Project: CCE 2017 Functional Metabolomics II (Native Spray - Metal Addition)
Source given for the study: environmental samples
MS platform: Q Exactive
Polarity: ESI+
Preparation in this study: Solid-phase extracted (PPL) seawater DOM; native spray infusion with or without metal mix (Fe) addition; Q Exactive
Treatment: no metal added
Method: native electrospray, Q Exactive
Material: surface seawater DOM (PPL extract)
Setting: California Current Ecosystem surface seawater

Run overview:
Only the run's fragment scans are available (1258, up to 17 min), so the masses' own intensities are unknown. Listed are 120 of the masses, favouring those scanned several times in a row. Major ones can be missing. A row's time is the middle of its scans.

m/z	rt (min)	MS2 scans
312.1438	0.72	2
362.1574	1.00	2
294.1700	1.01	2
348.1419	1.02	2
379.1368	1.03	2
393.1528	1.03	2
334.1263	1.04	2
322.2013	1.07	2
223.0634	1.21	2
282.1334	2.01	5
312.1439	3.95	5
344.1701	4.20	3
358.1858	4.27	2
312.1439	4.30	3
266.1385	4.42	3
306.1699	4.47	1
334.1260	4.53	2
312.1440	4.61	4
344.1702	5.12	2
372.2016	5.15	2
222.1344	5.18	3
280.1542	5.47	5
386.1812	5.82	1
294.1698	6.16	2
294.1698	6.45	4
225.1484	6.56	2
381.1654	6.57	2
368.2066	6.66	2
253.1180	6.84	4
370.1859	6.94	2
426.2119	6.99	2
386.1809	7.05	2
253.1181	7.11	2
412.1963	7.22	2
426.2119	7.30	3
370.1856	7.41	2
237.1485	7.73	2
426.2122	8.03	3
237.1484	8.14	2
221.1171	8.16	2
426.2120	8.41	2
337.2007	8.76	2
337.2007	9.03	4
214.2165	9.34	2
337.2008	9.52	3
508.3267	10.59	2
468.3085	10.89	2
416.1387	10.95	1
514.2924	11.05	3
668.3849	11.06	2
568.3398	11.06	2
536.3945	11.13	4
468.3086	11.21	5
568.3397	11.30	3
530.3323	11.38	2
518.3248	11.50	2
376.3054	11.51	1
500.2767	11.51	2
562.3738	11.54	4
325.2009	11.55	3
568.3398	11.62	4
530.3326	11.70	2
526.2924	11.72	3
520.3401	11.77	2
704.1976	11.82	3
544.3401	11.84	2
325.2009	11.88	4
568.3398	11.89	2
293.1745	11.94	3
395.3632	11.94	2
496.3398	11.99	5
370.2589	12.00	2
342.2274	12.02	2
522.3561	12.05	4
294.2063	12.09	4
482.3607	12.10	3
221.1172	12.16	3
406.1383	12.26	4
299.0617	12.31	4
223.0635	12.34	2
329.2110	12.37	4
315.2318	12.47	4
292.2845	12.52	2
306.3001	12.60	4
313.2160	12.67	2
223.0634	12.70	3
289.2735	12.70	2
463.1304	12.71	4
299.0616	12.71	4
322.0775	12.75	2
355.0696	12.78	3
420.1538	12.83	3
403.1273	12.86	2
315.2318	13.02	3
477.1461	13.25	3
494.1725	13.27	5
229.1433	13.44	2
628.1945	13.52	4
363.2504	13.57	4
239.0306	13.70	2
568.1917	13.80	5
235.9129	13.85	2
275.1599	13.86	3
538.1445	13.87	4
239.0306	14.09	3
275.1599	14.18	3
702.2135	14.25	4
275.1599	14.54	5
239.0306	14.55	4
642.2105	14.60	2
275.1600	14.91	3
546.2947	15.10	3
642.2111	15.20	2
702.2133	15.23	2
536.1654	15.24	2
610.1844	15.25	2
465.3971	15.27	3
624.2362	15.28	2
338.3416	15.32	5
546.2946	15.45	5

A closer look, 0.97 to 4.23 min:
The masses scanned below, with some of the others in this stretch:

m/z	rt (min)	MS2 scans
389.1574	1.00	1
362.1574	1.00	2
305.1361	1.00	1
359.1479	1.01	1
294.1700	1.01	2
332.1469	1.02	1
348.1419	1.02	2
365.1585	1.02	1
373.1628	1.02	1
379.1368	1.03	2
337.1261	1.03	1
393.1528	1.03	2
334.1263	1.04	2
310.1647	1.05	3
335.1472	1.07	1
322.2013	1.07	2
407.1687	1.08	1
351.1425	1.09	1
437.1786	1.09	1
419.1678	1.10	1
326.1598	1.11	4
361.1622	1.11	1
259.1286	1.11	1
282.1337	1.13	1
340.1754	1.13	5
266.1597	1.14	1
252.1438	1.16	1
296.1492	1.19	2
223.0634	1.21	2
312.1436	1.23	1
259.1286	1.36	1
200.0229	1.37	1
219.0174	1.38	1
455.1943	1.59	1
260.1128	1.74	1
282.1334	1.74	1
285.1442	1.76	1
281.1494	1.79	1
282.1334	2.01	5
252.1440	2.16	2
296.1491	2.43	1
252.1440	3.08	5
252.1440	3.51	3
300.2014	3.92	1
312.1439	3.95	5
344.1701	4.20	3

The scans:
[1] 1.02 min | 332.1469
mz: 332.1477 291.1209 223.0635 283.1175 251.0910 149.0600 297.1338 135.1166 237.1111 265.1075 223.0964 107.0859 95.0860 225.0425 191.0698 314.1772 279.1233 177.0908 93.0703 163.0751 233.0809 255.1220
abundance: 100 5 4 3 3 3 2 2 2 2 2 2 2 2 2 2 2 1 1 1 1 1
Composition C16H23NNaO5+; not identified further. This ion alone may not settle the call.
Peak formulas, by exact mass: 93.0703 C7H9+ | 95.0860 C7H11+ | 107.0859 C8H11+ | 135.1166 C10H15+ | 149.0600 C9H9O2+ | 163.0751 C10H11O2+ | 177.0908 C11H13O2+ | 223.0964 C12H15O4+ | 233.0809 C13H13O4+ | 237.1111 C11H18NaO4+ loss of C5H5NO | 251.0910 C11H16NaO5+ loss of C5H7N | 255.1220 C11H20NaO5+ loss of C5H3N | 265.1075 C14H17O5+ loss of C2H6NNa | 279.1233 C15H19O5+ loss of CH4NNa | 291.1209 C14H20NaO5+ loss of C2H3N | 332.1477 C16H23NNaO5+ precursor

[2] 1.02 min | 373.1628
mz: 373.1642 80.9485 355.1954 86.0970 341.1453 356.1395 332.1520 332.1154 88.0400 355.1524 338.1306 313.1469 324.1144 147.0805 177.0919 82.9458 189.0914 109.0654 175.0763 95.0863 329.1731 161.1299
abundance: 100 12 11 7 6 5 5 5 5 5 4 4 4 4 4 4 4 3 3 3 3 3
Neutral losses: H2O to 355.1524, CO2 to 329.1731. By mass alone: 109.0654 C7H9O+, 95.0863 C7H11+, 88.0400 C3H6NO2+, 86.0970 C5H12N+.

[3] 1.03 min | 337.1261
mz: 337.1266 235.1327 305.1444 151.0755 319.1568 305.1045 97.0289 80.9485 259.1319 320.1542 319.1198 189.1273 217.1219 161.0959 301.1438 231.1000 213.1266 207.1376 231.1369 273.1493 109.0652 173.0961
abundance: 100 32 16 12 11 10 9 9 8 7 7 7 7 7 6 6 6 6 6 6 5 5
Best ion formula, uncertain: C15H22NaO7+.
Peak formulas, by exact mass: 97.0289 C5H5O2+ | 109.0652 C7H9O+ | 151.0755 C9H11O2+ | 161.0959 C11H13O+ | 173.0961 C12H13O+ | 189.1273 C13H17O+ | 213.1266 C13H18NaO+ | 231.1000 C12H16NaO3+ | 231.1369 C13H20NaO2+ | 235.1327 C14H19O3+ | 259.1319 C14H20NaO3+ loss of CH2O4 | 337.1266 C15H22NaO7+ precursor

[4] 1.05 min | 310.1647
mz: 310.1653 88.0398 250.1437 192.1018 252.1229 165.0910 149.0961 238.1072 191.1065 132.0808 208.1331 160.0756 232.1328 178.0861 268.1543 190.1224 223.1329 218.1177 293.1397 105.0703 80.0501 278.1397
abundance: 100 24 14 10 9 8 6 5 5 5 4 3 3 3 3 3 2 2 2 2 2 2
Composition C16H24NO5+; not identified further.
Peak formulas, by exact mass: 80.0501 C5H6N+ | 88.0398 C3H6NO2+ | 105.0703 C8H9+ | 132.0808 C9H10N+ | 149.0961 C10H13O+ | 160.0756 C10H10NO+ | 165.0910 C10H13O2+ | 178.0861 C10H12NO2+ | 191.1065 C12H15O2+ | 192.1018 C11H14NO2+ | 208.1331 C12H18NO2+ | 218.1177 C13H16NO2+ loss of C3H8O3 | 223.1329 C13H19O3+ loss of C3H5NO2 | 238.1072 C12H16NO4+ loss of C4H8O | 250.1437 C14H20NO3+ loss of C2H4O2 | 252.1229 C13H18NO4+ loss of C3H6O | 268.1543 C14H22NO4+ loss of C2H2O | 278.1397 C15H20NO4+ loss of CH4O | 293.1397 C16H21O5+ loss of NH3 | 310.1653 C16H24NO5+ precursor

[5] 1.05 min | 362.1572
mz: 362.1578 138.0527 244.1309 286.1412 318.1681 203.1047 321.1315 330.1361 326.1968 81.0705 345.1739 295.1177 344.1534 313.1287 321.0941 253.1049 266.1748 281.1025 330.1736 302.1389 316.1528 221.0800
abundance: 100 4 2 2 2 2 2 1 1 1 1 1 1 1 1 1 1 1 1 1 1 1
Likely formula C17H25NO6 ([M+Na]+, ion C17H25NNaO6+).
Ranked candidates for C17H25NO6 [M+Na]+: CC1CCC2C(C)C(=NCC(=O)O)OC3OC4(C)CCC1C32OO4 (0.14) | other (0.86)
Peak formulas, by exact mass: 81.0705 C6H9+ | 138.0527 C5H9NNaO2+ | 203.1047 C11H16NaO2+ | 221.0800 C10H14NaO4+ | 244.1309 C13H19NNaO2+ | 253.1049 C11H18NaO5+ | 281.1025 C14H17O6+ loss of C3H8NNa | 286.1412 C15H21NNaO3+ loss of C2H4O3 | 316.1528 C16H23NNaO4+ loss of CH2O2 | 318.1681 C16H25NNaO4+ loss of CO2 | 321.1315 C15H22NaO6+ loss of C2H3N | 362.1578 C17H25NNaO6+ precursor

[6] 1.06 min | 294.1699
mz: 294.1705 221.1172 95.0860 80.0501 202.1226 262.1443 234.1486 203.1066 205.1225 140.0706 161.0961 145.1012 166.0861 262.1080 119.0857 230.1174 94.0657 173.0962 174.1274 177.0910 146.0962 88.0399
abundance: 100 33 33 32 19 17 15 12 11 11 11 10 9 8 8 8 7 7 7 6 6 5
Composition C16H24NO4+; not identified further.
Peak formulas, by exact mass: 80.0501 C5H6N+ | 88.0399 C3H6NO2+ | 94.0657 C6H8N+ | 95.0860 C7H11+ | 119.0857 C9H11+ | 140.0706 C7H10NO2+ | 145.1012 C11H13+ | 146.0962 C10H12N+ | 161.0961 C11H13O+ | 166.0861 C9H12NO2+ | 173.0962 C12H13O+ | 174.1274 C12H16N+ | 177.0910 C11H13O2+ | 202.1226 C13H16NO+ loss of C3H8O3 | 203.1066 C13H15O2+ loss of C3H9NO2 | 205.1225 C13H17O2+ loss of C3H7NO2 | 221.1172 C13H17O3+ loss of C3H7NO | 230.1174 C14H16NO2+ | 234.1486 C14H20NO2+ loss of C2H4O2 | 262.1443 C15H20NO3+ loss of CH4O | 294.1705 C16H24NO4+ precursor

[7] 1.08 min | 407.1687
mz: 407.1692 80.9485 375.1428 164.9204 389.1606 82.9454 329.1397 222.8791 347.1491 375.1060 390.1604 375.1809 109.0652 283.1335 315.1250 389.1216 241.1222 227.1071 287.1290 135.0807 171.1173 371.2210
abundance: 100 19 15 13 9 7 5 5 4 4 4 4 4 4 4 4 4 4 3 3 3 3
Neutral losses: H2O to 389.1606, CH4O to 375.1428, C2H4O2 to 347.1491, C6H12O6 to 227.1071. By mass alone: 171.1173 C13H15+, 109.0652 C7H9O+.

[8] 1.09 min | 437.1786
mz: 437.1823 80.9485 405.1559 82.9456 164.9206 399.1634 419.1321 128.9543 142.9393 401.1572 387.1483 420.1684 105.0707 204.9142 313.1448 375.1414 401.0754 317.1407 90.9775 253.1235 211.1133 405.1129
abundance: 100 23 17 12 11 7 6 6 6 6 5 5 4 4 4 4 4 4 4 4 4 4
Best ion formula, uncertain: C20H30NaO9+.

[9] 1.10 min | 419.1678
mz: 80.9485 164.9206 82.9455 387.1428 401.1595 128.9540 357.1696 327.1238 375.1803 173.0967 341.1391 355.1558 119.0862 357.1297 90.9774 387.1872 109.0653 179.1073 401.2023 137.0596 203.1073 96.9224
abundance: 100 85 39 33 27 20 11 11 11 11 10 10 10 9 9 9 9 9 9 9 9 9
Neutral losses: H2O to 401.1595, CH4O to 387.1428, CO2 to 375.1803. By mass alone: 119.0862 C9H11+, 109.0653 C7H9O+.

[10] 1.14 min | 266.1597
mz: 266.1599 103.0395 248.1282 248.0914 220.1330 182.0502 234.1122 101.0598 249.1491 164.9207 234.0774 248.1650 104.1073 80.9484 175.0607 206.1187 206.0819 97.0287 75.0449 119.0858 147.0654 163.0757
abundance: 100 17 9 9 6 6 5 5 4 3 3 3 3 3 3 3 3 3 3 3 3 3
Best ion formula, uncertain: C11H24NO6+. This spectrum alone may not be enough to confirm it.

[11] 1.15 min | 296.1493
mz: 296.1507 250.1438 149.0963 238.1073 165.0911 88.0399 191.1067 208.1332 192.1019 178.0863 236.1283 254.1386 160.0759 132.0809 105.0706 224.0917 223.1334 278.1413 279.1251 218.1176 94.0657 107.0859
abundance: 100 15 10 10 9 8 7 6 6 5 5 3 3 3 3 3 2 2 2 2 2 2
Likely formula C15H21NO5 ([M+H]+, ion C15H22NO5+).
Peak formulas, by exact mass: 88.0399 C3H6NO2+ | 94.0657 C6H8N+ | 105.0706 C8H9+ | 107.0859 C8H11+ | 132.0809 C9H10N+ | 149.0963 C10H13O+ | 160.0759 C10H10NO+ | 165.0911 C10H13O2+ | 178.0863 C10H12NO2+ | 191.1067 C12H15O2+ | 192.1019 C11H14NO2+ | 208.1332 C12H18NO2+ loss of C3H4O3 | 218.1176 C13H16NO2+ loss of C2H6O3 | 223.1334 C13H19O3+ loss of C2H3NO2 | 224.0917 C11H14NO4+ loss of C4H8O | 236.1283 C13H18NO3+ loss of C2H4O2 | 238.1073 C12H16NO4+ loss of C3H6O | 250.1438 C14H20NO3+ loss of CH2O2 | 254.1386 C13H20NO4+ loss of C2H2O | 279.1251 C15H19O5+ loss of NH3 | 296.1507 C15H22NO5+ precursor

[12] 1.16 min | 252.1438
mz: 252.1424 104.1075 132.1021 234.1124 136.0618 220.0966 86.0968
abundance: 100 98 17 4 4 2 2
By mass alone: 104.1075 C5H14NO+. Tentative formulas, best first: C10H22NO6+ 0.54.

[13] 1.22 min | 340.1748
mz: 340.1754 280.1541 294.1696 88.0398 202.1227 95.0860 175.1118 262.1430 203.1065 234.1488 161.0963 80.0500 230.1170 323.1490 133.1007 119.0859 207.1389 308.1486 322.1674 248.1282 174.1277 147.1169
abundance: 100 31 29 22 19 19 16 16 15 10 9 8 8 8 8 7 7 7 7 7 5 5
Likely formula C17H25NO6 ([M+H]+, ion C17H26NO6+). Likely class: Carboxylic acids and derivatives.
Peak formulas, by exact mass: 80.0500 C5H6N+ | 88.0398 C3H6NO2+ | 95.0860 C7H11+ | 119.0859 C9H11+ | 133.1007 C10H13+ | 147.1169 C11H15+ | 161.0963 C11H13O+ | 174.1277 C12H16N+ | 175.1118 C12H15O+ | 202.1227 C13H16NO+ | 203.1065 C13H15O2+ | 207.1389 C13H19O2+ | 234.1488 C14H20NO2+ | 248.1282 C14H18NO3+ loss of C3H8O3 | 280.1541 C15H22NO4+ loss of C2H4O2 | 322.1674 C17H24NO5+ loss of H2O | 323.1490 C17H23O6+ loss of NH3 | 340.1754 C17H26NO6+ precursor

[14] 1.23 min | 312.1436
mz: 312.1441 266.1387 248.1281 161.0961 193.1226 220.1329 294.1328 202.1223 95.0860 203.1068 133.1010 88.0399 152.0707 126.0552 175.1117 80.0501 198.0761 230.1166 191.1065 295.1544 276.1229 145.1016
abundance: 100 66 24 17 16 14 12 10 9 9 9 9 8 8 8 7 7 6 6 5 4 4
Likely formula C15H21NO6 ([M+H]+, ion C15H22NO6+).
Ranked candidates for C15H21NO6 [M+H]+: Domoic acid, CC(=CC=CC(C)C(=O)O)C1CNC(C(=O)O)C1CC(=O)O (0.28) | other (0.72)
Peak formulas, by exact mass: 80.0501 C5H6N+ | 88.0399 C3H6NO2+ | 95.0860 C7H11+ | 126.0552 C6H8NO2+ | 133.1010 C10H13+ | 145.1016 C11H13+ | 152.0707 C8H10NO2+ | 161.0961 C11H13O+ | 175.1117 C12H15O+ | 191.1065 C12H15O2+ | 193.1226 C12H17O2+ | 198.0761 C9H12NO4+ | 203.1068 C13H15O2+ | 248.1281 C14H18NO3+ loss of CH2O2 + H2O | 266.1387 C14H20NO4+ loss of CH2O2 | 276.1229 C15H18NO4+ loss of 2 H2O | 312.1441 C15H22NO6+ precursor

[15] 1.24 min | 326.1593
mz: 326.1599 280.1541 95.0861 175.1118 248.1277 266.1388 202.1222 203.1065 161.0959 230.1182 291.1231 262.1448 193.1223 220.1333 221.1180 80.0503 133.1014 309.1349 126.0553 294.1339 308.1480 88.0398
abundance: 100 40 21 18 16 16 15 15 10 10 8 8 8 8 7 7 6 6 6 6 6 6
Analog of 3-Pyrrolidineacetic acid, 2-carboxy-4-[(1Z,3E,5R)-5-carboxy-1-methyl-1,3-hexadien-1-yl]-, (2S,3S,4S)- (CC(=CC=CC(C)C(=O)O)C1CNC(C(=O)O)C1CC(=O)O); mass difference +14.0157, +CH2. (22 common, 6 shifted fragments) That gives C16H23NO6 ([M+H]+). The formula is firmer than the structure.
Peak formulas, by exact mass: 80.0503 C5H6N+ | 88.0398 C3H6NO2+ | 95.0861 C7H11+ | 126.0553 C6H8NO2+ | 133.1014 C10H13+ | 161.0959 C11H13O+ | 175.1118 C12H15O+ | 193.1223 C12H17O2+ | 203.1065 C13H15O2+ | 220.1333 C13H18NO2+ | 221.1180 C13H17O3+ | 230.1182 C14H16NO2+ | 262.1448 C15H20NO3+ loss of CH2O2 + H2O | 266.1388 C14H20NO4+ loss of C2H4O2 | 280.1541 C15H22NO4+ loss of CH2O2 | 294.1339 C15H20NO5+ loss of CH4O | 326.1599 C16H24NO6+ precursor

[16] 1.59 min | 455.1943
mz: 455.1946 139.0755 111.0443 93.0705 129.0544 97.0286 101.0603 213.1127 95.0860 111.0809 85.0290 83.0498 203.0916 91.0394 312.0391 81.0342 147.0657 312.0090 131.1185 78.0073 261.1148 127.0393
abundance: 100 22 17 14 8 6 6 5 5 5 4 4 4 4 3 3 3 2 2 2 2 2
By mass alone: 131.1185 C6H15N2O+, 111.0809 C7H11O+, 111.0443 C6H7O2+, 101.0603 C5H9O2+, 95.0860 C7H11+, 93.0705 C7H9+, 91.0394 C3H7O3+, 85.0290 C4H5O2+, 83.0498 C5H7O+, 81.0342 C5H5O+. Tentative formulas, best first: C26H28N2NaO4+ 0.10.

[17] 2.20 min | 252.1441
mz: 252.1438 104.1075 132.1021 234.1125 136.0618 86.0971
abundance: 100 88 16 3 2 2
Likely formula C10H22NO6 ([M]+, ion C10H22NO6+).
Ranked candidates for C10H22NO6 [M]+: C[N+](C)(C)CCOC(=O)C(O)C(O)C(O)CO (in silico) (0.20) | other (0.80)
Peak formulas, by exact mass: 104.1075 C5H14NO+ | 132.1021 C6H14NO2+ | 252.1438 C10H22NO6+ precursor

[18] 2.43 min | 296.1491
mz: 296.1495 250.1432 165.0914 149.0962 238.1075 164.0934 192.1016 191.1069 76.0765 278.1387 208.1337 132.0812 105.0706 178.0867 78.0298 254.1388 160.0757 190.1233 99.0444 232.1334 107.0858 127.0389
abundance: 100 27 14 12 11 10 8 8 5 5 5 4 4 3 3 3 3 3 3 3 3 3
Likely formula C15H21NO5 ([M+H]+, ion C15H22NO5+).
Peak formulas, by exact mass: 76.0765 C3H10NO+ | 99.0444 C5H7O2+ | 105.0706 C8H9+ | 107.0858 C8H11+ | 127.0389 C6H7O3+ | 132.0812 C9H10N+ | 149.0962 C10H13O+ | 160.0757 C10H10NO+ | 165.0914 C10H13O2+ | 178.0867 C10H12NO2+ | 190.1233 C12H16NO+ | 191.1069 C12H15O2+ | 208.1337 C12H18NO2+ loss of C3H4O3 | 232.1334 C14H18NO2+ loss of CH2O2 + H2O | 238.1075 C12H16NO4+ loss of C3H6O | 254.1388 C13H20NO4+ loss of C2H2O | 278.1387 C15H20NO4+ loss of H2O | 296.1495 C15H22NO5+ precursor

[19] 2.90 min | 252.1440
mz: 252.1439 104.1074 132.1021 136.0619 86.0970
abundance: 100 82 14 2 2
Likely formula C10H22NO6 ([M]+, ion C10H22NO6+).
Ranked candidates for C10H22NO6 [M]+: C[N+](C)(C)CCOC(=O)C(O)C(O)C(O)CO (in silico) (0.20) | other (0.80)
Peak formulas, by exact mass: 104.1074 C5H14NO+ | 132.1021 C6H14NO2+ | 252.1439 C10H22NO6+ precursor

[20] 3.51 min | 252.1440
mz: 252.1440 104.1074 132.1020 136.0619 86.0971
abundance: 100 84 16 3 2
Likely formula C10H22NO6 ([M]+, ion C10H22NO6+).
Ranked candidates for C10H22NO6 [M]+: C[N+](C)(C)CCOC(=O)C(O)C(O)C(O)CO (in silico) (0.20) | other (0.80)
Peak formulas, by exact mass: 104.1074 C5H14NO+ | 132.1020 C6H14NO2+ | 252.1440 C10H22NO6+ precursor

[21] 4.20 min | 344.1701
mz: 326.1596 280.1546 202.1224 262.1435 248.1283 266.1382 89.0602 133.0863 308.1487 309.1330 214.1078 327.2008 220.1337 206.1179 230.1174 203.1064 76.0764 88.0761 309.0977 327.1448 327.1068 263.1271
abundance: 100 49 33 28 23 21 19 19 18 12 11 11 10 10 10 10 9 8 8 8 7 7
Neutral losses: CH2O2 + H2O to 280.1546. By mass alone: 133.0863 C6H13O3+, 89.0602 C4H9O2+, 88.0761 C4H10NO+, 76.0764 C3H10NO+.

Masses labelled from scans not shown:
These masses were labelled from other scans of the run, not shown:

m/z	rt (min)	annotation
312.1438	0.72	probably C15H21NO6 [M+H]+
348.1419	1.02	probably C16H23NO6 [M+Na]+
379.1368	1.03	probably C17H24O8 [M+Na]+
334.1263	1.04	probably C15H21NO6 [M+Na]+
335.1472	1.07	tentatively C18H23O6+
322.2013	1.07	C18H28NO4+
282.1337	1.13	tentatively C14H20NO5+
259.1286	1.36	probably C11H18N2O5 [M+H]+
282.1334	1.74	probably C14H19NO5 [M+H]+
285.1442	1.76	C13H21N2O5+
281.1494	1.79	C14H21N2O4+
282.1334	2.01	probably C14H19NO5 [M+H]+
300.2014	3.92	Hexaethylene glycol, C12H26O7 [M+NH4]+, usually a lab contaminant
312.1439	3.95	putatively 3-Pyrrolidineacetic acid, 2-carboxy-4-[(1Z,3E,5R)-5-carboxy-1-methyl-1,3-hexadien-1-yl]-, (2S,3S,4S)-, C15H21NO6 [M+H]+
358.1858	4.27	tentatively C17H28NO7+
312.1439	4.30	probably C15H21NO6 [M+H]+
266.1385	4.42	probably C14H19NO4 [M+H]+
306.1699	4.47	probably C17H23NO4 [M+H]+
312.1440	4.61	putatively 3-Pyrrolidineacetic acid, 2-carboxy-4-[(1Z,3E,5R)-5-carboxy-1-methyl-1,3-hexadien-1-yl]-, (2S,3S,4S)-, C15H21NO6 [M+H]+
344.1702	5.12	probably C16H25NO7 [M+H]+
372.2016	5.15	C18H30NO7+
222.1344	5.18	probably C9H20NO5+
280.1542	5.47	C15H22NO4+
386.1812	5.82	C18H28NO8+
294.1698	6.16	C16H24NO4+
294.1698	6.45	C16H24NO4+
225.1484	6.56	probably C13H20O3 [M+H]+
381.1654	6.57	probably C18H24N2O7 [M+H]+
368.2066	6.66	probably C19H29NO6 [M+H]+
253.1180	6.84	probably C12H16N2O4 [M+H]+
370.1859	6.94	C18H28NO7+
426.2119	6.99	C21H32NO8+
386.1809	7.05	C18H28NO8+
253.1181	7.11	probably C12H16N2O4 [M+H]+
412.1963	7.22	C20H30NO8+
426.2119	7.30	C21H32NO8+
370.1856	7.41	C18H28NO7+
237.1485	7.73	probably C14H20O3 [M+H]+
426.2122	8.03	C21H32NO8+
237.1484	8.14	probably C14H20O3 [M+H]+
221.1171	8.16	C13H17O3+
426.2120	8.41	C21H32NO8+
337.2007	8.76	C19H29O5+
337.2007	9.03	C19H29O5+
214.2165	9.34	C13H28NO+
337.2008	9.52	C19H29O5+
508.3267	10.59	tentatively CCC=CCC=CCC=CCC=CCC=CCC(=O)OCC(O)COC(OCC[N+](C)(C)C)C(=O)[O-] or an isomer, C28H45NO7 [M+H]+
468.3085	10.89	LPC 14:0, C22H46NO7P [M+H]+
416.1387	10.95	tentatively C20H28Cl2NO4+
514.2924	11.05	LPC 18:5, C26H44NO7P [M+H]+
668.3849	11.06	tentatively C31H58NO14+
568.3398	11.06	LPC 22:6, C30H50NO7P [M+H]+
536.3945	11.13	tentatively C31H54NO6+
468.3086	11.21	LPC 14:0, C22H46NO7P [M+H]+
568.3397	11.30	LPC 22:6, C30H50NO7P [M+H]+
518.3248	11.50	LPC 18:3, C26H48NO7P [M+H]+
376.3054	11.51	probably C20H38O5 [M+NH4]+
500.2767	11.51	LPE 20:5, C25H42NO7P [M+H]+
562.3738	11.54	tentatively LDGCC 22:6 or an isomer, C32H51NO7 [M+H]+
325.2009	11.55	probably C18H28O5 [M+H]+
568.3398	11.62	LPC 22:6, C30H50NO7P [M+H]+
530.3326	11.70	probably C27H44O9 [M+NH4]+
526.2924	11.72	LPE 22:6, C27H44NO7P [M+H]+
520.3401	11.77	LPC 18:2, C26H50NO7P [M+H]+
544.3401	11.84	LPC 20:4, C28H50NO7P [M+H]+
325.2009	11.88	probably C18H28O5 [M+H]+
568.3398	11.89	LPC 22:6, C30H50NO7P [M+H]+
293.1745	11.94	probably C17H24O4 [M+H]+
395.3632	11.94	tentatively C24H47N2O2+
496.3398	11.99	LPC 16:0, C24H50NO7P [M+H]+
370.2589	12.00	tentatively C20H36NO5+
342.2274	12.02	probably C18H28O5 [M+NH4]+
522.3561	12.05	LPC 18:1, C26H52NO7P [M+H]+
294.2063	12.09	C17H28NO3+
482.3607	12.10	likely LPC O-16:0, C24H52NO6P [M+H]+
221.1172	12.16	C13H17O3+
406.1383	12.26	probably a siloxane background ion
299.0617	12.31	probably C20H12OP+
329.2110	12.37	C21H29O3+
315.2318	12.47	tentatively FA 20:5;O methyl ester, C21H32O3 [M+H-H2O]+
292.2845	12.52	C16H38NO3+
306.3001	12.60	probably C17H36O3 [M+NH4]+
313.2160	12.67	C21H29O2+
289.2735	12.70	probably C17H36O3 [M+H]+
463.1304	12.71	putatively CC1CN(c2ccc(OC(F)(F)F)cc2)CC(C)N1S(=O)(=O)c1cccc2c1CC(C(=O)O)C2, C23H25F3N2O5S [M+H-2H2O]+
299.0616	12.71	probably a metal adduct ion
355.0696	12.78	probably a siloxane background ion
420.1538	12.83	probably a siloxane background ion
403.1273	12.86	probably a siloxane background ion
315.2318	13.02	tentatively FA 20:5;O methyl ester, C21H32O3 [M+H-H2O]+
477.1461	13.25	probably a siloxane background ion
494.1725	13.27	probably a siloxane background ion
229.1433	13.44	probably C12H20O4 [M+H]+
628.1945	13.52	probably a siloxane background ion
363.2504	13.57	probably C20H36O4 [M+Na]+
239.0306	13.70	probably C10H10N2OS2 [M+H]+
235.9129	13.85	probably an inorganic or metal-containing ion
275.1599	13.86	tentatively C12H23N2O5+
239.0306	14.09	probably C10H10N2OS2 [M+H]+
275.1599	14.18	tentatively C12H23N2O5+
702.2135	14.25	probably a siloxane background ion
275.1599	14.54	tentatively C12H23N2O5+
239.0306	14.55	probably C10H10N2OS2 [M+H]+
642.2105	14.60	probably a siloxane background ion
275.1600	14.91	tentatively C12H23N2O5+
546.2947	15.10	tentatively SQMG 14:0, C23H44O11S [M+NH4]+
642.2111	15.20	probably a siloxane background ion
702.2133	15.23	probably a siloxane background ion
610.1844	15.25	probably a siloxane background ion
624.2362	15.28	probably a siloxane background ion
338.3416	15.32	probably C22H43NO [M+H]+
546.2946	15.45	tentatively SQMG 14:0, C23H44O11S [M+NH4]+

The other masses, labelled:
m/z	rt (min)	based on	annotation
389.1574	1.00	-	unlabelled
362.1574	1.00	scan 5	probably C17H25NO6 [M+Na]+
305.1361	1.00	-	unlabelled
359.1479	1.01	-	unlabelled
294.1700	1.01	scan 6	C16H24NO4+
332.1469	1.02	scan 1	probably C16H23NNaO5+
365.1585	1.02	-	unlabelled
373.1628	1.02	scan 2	unlabelled
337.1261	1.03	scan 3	tentatively C15H22NaO7+
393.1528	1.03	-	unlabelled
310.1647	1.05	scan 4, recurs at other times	C16H24NO5+ (perhaps background, or a peak's tail)
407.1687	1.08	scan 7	unlabelled
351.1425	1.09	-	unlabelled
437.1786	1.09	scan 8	tentatively C20H30NaO9+
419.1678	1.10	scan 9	unlabelled
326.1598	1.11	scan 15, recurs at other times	probably C16H23NO6 [M+H]+ (perhaps background, or a peak's tail)
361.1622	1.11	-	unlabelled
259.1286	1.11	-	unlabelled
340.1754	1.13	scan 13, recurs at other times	probably C17H25NO6 [M+H]+ (perhaps background, or a peak's tail)
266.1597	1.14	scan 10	tentatively C11H24NO6+
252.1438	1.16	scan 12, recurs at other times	unlabelled (perhaps background, or a peak's tail)
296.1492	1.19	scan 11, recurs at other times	probably C15H21NO5 [M+H]+ (perhaps background, or a peak's tail)
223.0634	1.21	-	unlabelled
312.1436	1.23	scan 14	probably C15H21NO6 [M+H]+
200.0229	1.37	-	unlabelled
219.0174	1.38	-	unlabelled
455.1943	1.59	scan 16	unlabelled
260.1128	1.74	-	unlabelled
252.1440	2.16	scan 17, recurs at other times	probably C10H22NO6 [M]+ (perhaps background, or a peak's tail)
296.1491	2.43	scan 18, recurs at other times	probably C15H21NO5 [M+H]+ (perhaps background, or a peak's tail)
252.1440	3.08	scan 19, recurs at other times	probably C10H22NO6 [M]+ (perhaps background, or a peak's tail)
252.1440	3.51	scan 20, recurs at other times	probably C10H22NO6 [M]+ (perhaps background, or a peak's tail)
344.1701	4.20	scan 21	unlabelled
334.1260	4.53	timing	probably [M+Na]+ of the molecule that gives 312.1440 (C15H21NO6)
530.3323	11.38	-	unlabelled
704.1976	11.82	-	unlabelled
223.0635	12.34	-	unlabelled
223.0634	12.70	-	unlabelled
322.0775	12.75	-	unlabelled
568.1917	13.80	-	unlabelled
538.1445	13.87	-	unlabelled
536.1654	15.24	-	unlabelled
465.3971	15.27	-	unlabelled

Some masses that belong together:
- At 4.61 min, 2 masses probably come from one molecule, putatively 3-Pyrrolidineacetic acid, 2-carboxy-4-[(1Z,3E,5R)-5-carboxy-1-methyl-1,3-hexadien-1-yl]-, (2S,3S,4S)- (C15H21NO6): 312.1440 [M+H]+ and 334.1260 [M+Na]+.